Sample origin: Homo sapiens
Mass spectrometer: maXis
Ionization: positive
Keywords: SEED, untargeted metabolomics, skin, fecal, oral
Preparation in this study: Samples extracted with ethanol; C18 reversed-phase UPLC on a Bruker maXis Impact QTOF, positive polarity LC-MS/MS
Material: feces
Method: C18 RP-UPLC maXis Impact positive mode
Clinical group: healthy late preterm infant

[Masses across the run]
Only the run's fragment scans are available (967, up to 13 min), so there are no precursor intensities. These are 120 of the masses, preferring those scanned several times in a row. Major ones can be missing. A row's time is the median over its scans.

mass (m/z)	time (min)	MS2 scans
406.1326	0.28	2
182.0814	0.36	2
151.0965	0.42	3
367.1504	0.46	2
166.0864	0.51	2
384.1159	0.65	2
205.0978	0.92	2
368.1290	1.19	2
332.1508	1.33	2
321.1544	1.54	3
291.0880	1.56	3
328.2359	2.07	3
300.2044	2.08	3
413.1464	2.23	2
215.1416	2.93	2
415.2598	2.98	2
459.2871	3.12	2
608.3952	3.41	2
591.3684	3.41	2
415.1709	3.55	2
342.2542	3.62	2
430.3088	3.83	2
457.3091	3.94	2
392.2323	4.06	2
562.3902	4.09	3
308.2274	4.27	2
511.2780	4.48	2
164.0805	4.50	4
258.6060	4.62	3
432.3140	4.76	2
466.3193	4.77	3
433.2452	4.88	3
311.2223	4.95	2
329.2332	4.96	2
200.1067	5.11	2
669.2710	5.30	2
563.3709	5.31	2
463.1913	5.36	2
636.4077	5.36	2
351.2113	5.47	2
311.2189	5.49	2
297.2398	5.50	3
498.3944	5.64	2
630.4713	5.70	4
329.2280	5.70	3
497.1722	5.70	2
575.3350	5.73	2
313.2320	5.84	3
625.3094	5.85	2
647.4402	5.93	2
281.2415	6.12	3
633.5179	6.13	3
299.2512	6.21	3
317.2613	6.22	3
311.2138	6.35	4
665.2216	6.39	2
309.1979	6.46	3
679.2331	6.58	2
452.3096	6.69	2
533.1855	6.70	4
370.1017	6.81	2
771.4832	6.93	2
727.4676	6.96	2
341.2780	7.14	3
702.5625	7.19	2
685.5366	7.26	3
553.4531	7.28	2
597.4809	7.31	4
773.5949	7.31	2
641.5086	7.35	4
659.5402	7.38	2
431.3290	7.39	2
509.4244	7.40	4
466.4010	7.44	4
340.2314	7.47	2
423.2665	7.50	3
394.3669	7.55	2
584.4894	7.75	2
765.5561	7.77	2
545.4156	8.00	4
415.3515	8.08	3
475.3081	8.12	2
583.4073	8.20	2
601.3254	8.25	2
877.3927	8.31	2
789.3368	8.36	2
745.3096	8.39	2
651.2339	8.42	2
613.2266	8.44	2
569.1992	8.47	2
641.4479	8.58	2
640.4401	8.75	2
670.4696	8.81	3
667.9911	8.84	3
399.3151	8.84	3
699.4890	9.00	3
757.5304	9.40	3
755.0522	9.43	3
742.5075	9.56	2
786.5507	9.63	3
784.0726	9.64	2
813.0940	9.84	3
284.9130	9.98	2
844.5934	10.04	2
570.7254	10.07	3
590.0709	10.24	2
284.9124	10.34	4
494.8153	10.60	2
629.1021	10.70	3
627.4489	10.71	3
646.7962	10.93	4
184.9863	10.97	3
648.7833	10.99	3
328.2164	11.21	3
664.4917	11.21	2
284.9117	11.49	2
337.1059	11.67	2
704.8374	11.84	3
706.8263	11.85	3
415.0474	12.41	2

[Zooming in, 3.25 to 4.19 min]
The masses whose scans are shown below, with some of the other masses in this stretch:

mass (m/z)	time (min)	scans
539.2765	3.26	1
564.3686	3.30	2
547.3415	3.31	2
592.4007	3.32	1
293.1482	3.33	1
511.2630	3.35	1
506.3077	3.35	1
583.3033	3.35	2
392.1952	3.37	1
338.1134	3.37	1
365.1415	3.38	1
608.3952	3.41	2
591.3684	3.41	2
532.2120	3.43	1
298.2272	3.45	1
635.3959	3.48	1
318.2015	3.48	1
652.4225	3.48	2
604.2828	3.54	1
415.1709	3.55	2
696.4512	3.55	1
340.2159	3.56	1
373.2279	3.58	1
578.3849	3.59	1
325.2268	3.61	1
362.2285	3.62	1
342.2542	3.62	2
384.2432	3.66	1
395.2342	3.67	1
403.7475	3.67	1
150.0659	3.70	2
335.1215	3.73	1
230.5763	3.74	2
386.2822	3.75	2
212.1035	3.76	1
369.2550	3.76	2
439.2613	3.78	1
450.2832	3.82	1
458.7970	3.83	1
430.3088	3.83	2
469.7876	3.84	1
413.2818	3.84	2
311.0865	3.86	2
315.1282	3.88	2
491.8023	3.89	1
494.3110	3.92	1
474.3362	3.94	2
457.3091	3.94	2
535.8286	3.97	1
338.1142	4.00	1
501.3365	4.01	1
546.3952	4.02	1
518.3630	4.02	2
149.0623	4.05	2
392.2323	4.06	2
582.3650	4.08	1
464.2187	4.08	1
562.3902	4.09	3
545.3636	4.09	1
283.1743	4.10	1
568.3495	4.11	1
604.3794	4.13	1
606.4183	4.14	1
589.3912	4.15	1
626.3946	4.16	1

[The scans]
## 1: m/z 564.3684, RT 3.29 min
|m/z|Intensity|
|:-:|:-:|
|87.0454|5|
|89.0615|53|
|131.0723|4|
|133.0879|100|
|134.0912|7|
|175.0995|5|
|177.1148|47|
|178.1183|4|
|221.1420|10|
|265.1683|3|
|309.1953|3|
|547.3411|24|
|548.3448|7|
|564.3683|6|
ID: Candidate ion formulas, none certain: C30H50N3O7+, score 0.11. Mass differences fit NH3 to 547.3411. By mass alone: 89.0615 C4H9O2+.

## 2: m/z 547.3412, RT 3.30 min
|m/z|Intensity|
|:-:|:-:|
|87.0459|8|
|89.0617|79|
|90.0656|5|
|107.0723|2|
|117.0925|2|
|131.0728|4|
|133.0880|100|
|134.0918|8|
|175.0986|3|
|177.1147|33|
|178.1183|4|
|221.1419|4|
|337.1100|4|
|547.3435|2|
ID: Tentatively dodecaethylene glycol, OCCOCCOCCOCCOCCOCCOCCOCCOCCOCCOCCOCCO (C24H50O13, [M+H]+). (p = 0.69).
Ranked candidates for C24H50O13 [M+H]+:
- 0.69 dodecaethylene glycol, OCCOCCOCCOCCOCCOCCOCCOCCOCCOCCOCCOCCO
- 0.31 not listed
Peaks:
- 87.0459 C4H7O2+
- 89.0617 C4H9O2+
- 133.0880 C6H13O3+
- 177.1147 C8H17O4+

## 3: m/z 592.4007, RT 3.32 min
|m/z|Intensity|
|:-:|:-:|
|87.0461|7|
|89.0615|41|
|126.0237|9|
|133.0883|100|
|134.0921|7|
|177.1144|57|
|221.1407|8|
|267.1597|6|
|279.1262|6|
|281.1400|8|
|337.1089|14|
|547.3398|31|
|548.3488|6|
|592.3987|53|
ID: Mass differences fit C2H7N to 547.3398. By mass alone: 89.0615 C4H9O2+, 87.0461 C4H7O2+.

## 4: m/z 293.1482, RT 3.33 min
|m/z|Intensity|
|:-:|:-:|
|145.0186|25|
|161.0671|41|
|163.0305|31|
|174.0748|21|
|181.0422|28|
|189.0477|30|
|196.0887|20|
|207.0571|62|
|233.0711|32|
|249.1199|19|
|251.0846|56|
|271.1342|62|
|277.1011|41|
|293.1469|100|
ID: Probably not a sample metabolite as such: calcium adduct ion, CaC15H25O3+. (p = 0.55)

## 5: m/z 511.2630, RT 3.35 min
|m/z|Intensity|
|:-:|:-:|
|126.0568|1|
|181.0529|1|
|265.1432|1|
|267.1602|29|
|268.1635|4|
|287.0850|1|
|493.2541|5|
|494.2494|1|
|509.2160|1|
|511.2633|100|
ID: Candidate ion formulas, none certain: C20H39N4O11+, score 0.16; C25H39N2O9+, score 0.11. Mass differences fit H2O to 493.2541.

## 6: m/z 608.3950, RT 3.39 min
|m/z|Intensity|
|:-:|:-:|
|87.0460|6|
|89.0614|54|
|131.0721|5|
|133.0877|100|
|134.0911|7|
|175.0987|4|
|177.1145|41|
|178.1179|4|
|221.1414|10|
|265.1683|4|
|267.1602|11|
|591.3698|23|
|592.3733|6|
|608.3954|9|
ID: Candidate ion formulas, none certain: C32H54N3O8+, score 0.11. Mass differences fit NH3 to 591.3698. By mass alone: 89.0614 C4H9O2+, 87.0460 C4H7O2+.

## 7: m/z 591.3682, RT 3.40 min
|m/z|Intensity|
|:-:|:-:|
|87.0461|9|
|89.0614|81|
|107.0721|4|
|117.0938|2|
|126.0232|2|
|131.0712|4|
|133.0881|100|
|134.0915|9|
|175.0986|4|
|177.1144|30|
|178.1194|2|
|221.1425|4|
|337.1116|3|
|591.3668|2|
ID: Best structure, with high confidence: HO-PEG13-OH, OCCOCCOCCOCCOCCOCCOCCOCCOCCOCCOCCOCCOCCO (C26H54O14, [M+H]+). (p = 0.95). Class: Organooxygen compounds.
Ranked candidates for C26H54O14 [M+H]+:
- 0.95 HO-PEG13-OH, OCCOCCOCCOCCOCCOCCOCCOCCOCCOCCOCCOCCOCCO
- 0.05 not listed
Peaks:
- 87.0461 C4H7O2+
- 89.0614 C4H9O2+ (piece *CCOCCO)
- 107.0721 C4H11O3+ (piece *OCCOCCO)
- 131.0712 C6H11O3+
- 133.0881 C6H13O3+ (piece *CCOCCOCCO)
- 177.1144 C8H17O4+ (piece *CCOCCOCCOCCO)
- 591.3668 C26H55O14+ (precursor)

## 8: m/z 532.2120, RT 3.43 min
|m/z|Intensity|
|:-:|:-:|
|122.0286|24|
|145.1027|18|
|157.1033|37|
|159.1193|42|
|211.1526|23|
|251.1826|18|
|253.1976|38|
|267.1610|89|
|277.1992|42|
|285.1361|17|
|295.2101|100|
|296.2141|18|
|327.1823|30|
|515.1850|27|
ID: Candidate ion formulas, none certain: C26H34N3O7S+, score 0.54; C23H38N3O7S2+, score 0.08. The first would be C26H33N3O7S as [M+H]+. Under C26H34N3O7S+: assigned ions: 515.1850 C26H31N2O7S+, 211.1526 C13H23S+, 159.1193 C9H19S+, 145.1027 C11H13+, 122.0286 C3H8NO2S+. Mass differences fit NH3 to 515.1850.

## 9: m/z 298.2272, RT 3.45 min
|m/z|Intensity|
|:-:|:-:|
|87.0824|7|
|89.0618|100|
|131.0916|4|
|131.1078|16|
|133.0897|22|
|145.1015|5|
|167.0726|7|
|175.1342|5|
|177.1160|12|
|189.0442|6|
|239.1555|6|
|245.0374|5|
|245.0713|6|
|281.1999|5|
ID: Composition C13H32NO6+; not identified further. (p = 1.00).
Peaks:
- 87.0824 C5H11O+
- 89.0618 C4H9O2+
- 131.1078 C7H15O2+
- 145.1015 C11H13+
- 281.1999 C13H29O6+ (loss of NH3)

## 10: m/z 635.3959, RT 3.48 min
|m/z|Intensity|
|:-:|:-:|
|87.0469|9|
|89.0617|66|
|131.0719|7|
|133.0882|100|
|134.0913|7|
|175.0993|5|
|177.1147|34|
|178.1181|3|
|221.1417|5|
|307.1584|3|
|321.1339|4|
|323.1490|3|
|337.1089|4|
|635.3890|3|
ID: Tentatively HO-PEG14-OH, OCCOCCOCCOCCOCCOCCOCCOCCOCCOCCOCCOCCOCCOCCO (C28H58O15, [M+H]+). (p = 0.67).
Ranked candidates for C28H58O15 [M+H]+:
- 0.67 HO-PEG14-OH, OCCOCCOCCOCCOCCOCCOCCOCCOCCOCCOCCOCCOCCOCCO
- 0.33 not listed
Peaks:
- 89.0617 C4H9O2+
- 131.0719 C6H11O3+
- 133.0882 C6H13O3+
- 177.1147 C8H17O4+
- 635.3890 C28H59O15+ (precursor)

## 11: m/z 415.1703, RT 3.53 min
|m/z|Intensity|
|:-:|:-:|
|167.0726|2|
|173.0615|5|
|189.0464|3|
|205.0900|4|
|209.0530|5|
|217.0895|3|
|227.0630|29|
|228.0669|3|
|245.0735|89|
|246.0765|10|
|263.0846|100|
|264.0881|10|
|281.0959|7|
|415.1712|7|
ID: Candidate ion formulas, none certain: C22H27N2O4S+, score 0.45.

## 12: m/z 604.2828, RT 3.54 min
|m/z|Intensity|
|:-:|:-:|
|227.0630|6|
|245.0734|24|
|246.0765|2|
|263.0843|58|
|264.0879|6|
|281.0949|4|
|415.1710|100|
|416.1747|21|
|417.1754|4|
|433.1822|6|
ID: Likely formula C30H39N5O7 ([M+Na]+, ion C30H39N5NaO7+). Another ion of the same compound would help confirm this. (p = 0.74)

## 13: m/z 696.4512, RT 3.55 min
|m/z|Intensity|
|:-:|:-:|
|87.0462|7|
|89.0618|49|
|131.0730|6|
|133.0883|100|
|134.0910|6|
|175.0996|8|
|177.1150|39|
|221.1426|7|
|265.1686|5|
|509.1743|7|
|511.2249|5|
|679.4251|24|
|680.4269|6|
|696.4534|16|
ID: Mass differences fit NH3 to 679.4251. By mass alone: 89.0618 C4H9O2+, 87.0462 C4H7O2+.

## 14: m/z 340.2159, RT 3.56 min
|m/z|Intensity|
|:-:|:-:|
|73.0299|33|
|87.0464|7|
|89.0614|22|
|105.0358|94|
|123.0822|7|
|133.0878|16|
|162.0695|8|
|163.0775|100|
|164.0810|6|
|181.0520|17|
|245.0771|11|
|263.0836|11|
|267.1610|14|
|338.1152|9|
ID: By mass alone: 89.0614 C4H9O2+, 73.0299 C3H5O2+.

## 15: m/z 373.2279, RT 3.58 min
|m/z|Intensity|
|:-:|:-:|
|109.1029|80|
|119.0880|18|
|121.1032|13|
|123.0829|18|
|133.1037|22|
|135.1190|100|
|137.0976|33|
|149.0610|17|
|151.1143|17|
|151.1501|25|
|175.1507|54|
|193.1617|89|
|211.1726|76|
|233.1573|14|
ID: Tentatively CC1=C(CCC(C)OC2OC(CO)C(O)C(O)C2O)C(C)(C)CC(=O)C1 or a related isomer (C19H32O7, [M+H]+). (p = 0.51). Class: Fatty Acyls. This scan alone may not settle the call.
Peaks:
- 109.1029 C8H13+
- 121.1032 C9H13+
- 135.1190 C10H15+
- 137.0976 C9H13O+
- 149.0610 C9H9O2+
- 151.1501 C11H19+
- 175.1507 C13H19+

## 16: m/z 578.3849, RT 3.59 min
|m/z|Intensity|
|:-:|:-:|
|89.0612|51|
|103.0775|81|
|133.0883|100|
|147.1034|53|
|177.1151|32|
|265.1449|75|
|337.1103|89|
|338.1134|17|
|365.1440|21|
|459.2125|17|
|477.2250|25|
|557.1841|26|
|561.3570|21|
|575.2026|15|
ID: Mass differences fit NH3 to 561.3570. By mass alone: 103.0775 C5H11O2+, 89.0612 C4H9O2+.

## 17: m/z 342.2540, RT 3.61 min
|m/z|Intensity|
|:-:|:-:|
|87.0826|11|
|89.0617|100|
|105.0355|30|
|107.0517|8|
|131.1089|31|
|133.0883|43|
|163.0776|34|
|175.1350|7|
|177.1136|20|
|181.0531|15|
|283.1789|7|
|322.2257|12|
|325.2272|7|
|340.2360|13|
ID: By mass alone: 131.1089 C7H15O2+, 89.0617 C4H9O2+.

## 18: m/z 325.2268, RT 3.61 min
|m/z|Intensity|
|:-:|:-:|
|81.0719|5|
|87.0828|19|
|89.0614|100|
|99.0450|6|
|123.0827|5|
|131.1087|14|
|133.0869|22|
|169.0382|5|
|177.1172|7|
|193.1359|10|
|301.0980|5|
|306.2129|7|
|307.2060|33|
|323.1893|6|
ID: By mass alone: 131.1087 C7H15O2+, 89.0614 C4H9O2+.

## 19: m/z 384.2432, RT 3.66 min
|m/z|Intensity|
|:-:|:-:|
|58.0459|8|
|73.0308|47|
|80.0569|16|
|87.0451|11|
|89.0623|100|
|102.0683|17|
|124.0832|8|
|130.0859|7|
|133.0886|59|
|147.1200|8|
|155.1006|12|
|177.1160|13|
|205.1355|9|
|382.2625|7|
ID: By mass alone: 87.0451 C4H7O2+.

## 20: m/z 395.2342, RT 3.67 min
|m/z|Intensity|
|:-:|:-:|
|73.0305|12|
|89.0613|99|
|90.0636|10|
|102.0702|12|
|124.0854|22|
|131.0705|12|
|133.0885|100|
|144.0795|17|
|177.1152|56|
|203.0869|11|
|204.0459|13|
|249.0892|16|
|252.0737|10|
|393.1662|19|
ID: By mass alone: 89.0613 C4H9O2+, 73.0305 C3H5O2+.

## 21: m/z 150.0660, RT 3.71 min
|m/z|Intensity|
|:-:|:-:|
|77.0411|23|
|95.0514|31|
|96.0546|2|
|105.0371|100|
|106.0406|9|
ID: Likely formula C7H7N3O ([M+H]+, ion C7H8N3O+). Much of the strong signal is not assigned to this ion.

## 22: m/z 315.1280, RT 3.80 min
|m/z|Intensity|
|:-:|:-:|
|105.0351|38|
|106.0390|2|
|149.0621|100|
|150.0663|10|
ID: Tentative composition C18H19O5+. Much of the strong signal is not assigned to this ion.

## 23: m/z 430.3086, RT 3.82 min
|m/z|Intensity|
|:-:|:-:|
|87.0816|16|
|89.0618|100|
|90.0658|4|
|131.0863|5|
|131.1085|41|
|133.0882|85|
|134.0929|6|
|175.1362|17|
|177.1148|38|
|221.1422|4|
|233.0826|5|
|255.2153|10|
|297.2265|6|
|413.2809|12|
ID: Mass differences fit NH3 to 413.2809. By mass alone: 89.0618 C4H9O2+.

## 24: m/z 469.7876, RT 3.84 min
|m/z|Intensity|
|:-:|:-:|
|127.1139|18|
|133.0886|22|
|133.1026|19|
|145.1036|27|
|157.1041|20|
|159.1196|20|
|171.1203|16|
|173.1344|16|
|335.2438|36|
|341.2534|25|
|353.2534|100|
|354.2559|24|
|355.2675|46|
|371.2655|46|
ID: By mass alone: 127.1139 C8H15O+.

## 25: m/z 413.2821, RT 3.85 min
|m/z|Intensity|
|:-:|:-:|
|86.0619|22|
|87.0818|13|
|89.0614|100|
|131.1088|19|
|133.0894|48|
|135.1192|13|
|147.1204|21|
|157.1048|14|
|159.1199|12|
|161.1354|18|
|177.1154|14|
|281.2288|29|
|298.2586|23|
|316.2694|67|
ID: By mass alone: 131.1088 C7H15O2+, 89.0614 C4H9O2+, 86.0619 C4H8NO+.

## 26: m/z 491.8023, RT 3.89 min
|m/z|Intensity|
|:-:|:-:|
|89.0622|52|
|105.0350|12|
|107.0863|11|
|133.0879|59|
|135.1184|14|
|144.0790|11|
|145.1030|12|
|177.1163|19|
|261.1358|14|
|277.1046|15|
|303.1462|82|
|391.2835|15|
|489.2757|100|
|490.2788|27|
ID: By mass alone: 135.1184 C10H15+, 107.0863 C8H11+.

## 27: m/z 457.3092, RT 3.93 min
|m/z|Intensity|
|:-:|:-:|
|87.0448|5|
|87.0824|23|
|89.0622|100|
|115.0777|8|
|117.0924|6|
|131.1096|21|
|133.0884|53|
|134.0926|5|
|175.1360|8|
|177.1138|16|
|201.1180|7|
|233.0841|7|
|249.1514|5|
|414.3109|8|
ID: By mass alone: 87.0824 C5H11O+, 87.0448 C4H7O2+.

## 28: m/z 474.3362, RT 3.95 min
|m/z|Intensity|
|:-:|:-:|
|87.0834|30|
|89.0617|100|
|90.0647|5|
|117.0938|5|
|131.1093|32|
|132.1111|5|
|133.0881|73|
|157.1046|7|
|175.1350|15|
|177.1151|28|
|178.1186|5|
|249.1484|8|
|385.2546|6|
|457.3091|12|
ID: Mass differences fit NH3 to 457.3091. By mass alone: 89.0617 C4H9O2+.

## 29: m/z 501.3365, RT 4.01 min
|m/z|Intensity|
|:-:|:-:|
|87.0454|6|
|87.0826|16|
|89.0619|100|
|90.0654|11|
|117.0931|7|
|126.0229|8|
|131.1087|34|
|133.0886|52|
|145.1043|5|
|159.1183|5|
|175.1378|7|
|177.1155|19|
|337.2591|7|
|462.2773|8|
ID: By mass alone: 131.1087 C7H15O2+, 117.0931 C6H13O2+, 89.0619 C4H9O2+, 87.0826 C5H11O+, 87.0454 C4H7O2+.

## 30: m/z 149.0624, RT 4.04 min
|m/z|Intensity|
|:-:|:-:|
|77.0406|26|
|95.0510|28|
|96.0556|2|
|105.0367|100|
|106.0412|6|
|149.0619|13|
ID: Candidate ion formulas, none certain: C6H13O2S+, score 0.08. By mass alone: 95.0510 C6H7O+.

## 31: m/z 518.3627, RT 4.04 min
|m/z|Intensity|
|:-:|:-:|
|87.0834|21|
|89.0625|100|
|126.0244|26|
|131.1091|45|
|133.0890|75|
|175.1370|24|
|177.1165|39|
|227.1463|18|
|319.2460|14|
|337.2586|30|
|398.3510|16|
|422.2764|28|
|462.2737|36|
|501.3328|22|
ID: Mass differences fit NH3 to 501.3328.

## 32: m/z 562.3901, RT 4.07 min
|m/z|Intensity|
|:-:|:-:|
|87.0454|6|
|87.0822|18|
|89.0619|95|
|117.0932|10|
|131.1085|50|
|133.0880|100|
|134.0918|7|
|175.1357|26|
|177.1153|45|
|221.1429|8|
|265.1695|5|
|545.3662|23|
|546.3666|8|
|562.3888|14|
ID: Candidate ion formulas, none certain: C28H56N3O6S+, score 0.10. Mass differences fit NH3 to 545.3662. By mass alone: 117.0932 C6H13O2+, 89.0619 C4H9O2+, 87.0454 C4H7O2+.

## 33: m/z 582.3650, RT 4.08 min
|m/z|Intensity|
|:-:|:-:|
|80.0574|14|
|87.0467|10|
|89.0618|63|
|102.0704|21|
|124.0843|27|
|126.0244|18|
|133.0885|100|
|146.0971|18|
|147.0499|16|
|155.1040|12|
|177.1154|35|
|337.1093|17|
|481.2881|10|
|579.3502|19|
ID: By mass alone: 89.0618 C4H9O2+.

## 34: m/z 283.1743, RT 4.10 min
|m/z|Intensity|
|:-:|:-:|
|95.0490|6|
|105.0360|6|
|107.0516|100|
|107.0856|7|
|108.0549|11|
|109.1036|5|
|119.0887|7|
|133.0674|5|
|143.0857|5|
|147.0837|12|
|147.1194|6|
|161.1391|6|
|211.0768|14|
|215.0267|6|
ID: Tentative composition C12H27O7+. Possibly formed in the source. Much of the strong signal is not assigned to this ion.

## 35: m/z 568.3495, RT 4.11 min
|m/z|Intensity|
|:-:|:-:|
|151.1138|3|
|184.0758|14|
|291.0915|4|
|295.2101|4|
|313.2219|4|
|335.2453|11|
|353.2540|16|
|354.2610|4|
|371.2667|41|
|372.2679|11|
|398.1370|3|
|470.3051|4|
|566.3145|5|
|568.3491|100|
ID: By mass alone: 151.1138 C10H15O+.

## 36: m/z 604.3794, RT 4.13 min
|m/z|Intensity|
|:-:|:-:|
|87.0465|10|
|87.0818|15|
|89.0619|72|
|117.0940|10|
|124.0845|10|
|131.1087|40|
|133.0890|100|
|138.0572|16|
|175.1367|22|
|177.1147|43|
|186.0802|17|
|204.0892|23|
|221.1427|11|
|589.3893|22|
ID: By mass alone: 131.1087 C7H15O2+, 89.0619 C4H9O2+.

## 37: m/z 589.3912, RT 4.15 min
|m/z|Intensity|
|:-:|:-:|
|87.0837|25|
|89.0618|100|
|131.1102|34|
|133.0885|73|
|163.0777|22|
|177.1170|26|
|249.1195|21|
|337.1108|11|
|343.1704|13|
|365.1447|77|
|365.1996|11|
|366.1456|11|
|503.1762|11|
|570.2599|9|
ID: By mass alone: 89.0618 C4H9O2+.

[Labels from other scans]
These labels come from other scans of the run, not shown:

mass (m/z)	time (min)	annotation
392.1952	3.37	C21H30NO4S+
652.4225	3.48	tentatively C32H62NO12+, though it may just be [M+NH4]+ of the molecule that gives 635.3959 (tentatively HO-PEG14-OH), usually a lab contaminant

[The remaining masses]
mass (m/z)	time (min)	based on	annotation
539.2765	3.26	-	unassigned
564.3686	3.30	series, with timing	probably [M+NH4]+ of the molecule that gives 547.3415 (tentatively dodecaethylene glycol), usually a lab contaminant
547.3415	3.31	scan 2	tentatively dodecaethylene glycol, C24H50O13 [M+H]+, usually a lab contaminant
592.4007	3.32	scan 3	unassigned
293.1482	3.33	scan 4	probably a calcium adduct ion
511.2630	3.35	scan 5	unassigned
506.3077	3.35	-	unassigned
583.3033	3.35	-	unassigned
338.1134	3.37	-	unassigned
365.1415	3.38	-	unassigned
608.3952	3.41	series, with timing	probably [M+NH4]+ of the molecule that gives 591.3684 (HO-PEG13-OH), usually a lab contaminant
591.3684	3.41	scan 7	HO-PEG13-OH, C26H54O14 [M+H]+, usually a lab contaminant
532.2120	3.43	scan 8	unassigned
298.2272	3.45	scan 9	C13H32NO6+, in a PEG-type series, so probably a contaminant
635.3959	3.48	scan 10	tentatively HO-PEG14-OH, C28H58O15 [M+H]+, usually a lab contaminant
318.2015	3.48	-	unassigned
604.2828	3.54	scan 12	probably C30H39N5O7 [M+Na]+
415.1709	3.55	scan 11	unassigned
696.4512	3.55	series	likely a PEG-type polymer or detergent, in a series 44.026 Da apart in neutral mass
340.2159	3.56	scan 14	unassigned
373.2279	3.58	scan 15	tentatively CC1=C(CCC(C)OC2OC(CO)C(O)C(O)C2O)C(C)(C)CC(=O)C1 or an isomer, C19H32O7 [M+H]+
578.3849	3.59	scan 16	unassigned
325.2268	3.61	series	likely a PEG-type polymer or detergent, in a series 44.026 Da apart in neutral mass
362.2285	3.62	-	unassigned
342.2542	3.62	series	likely a PEG-type polymer or detergent, in a series 44.026 Da apart in neutral mass
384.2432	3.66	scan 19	unassigned
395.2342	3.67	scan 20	unassigned
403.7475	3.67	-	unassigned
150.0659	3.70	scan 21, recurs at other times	probably C7H7N3O [M+H]+ (the spectrum may be mixed) (perhaps background, or a peak's tail)
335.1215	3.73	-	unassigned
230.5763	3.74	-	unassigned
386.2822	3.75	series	likely a PEG-type polymer or detergent, in a series 44.026 Da apart in neutral mass
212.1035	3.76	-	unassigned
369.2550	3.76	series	likely a PEG-type polymer or detergent, in a series 44.026 Da apart in neutral mass
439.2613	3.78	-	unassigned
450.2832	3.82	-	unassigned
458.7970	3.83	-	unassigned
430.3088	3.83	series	likely a PEG-type polymer or detergent, in a series 44.026 Da apart in neutral mass
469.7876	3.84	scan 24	unassigned
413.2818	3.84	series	likely a PEG-type polymer or detergent, in a series 44.026 Da apart in neutral mass
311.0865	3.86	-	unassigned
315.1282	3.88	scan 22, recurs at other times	tentatively C18H19O5+ (the spectrum may be mixed) (perhaps background, or a peak's tail)
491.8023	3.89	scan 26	unassigned
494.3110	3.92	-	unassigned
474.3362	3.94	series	likely a PEG-type polymer or detergent, in a series 44.026 Da apart in neutral mass
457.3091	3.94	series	likely a PEG-type polymer or detergent, in a series 44.026 Da apart in neutral mass
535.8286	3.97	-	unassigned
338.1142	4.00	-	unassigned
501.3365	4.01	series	likely a PEG-type polymer or detergent, in a series 44.026 Da apart in neutral mass
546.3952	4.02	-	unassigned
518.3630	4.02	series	likely a PEG-type polymer or detergent, in a series 44.026 Da apart in neutral mass
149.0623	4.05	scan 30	unassigned
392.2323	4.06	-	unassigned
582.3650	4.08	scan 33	unassigned
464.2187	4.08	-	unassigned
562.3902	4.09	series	likely a PEG-type polymer or detergent, in a series 44.026 Da apart in neutral mass
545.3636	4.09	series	likely a PEG-type polymer or detergent, in a series 44.026 Da apart in neutral mass
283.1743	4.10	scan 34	tentatively C12H27O7+ (the spectrum may be mixed)
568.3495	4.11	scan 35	unassigned
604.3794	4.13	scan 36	unassigned
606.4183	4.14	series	likely a PEG-type polymer or detergent, in a series 44.026 Da apart in neutral mass
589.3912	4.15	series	likely a PEG-type polymer or detergent, in a series 44.026 Da apart in neutral mass
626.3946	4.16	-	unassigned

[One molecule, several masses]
- At 3.31 min, 2 masses probably come from one molecule, tentatively dodecaethylene glycol (C24H50O13), usually a lab contaminant: 547.3415 [M+H]+ and 564.3686 [M+NH4]+.
- At 3.41 min, 2 masses probably come from one molecule, HO-PEG13-OH (C26H54O14), usually a lab contaminant: 591.3684 [M+H]+ and 608.3952 [M+NH4]+.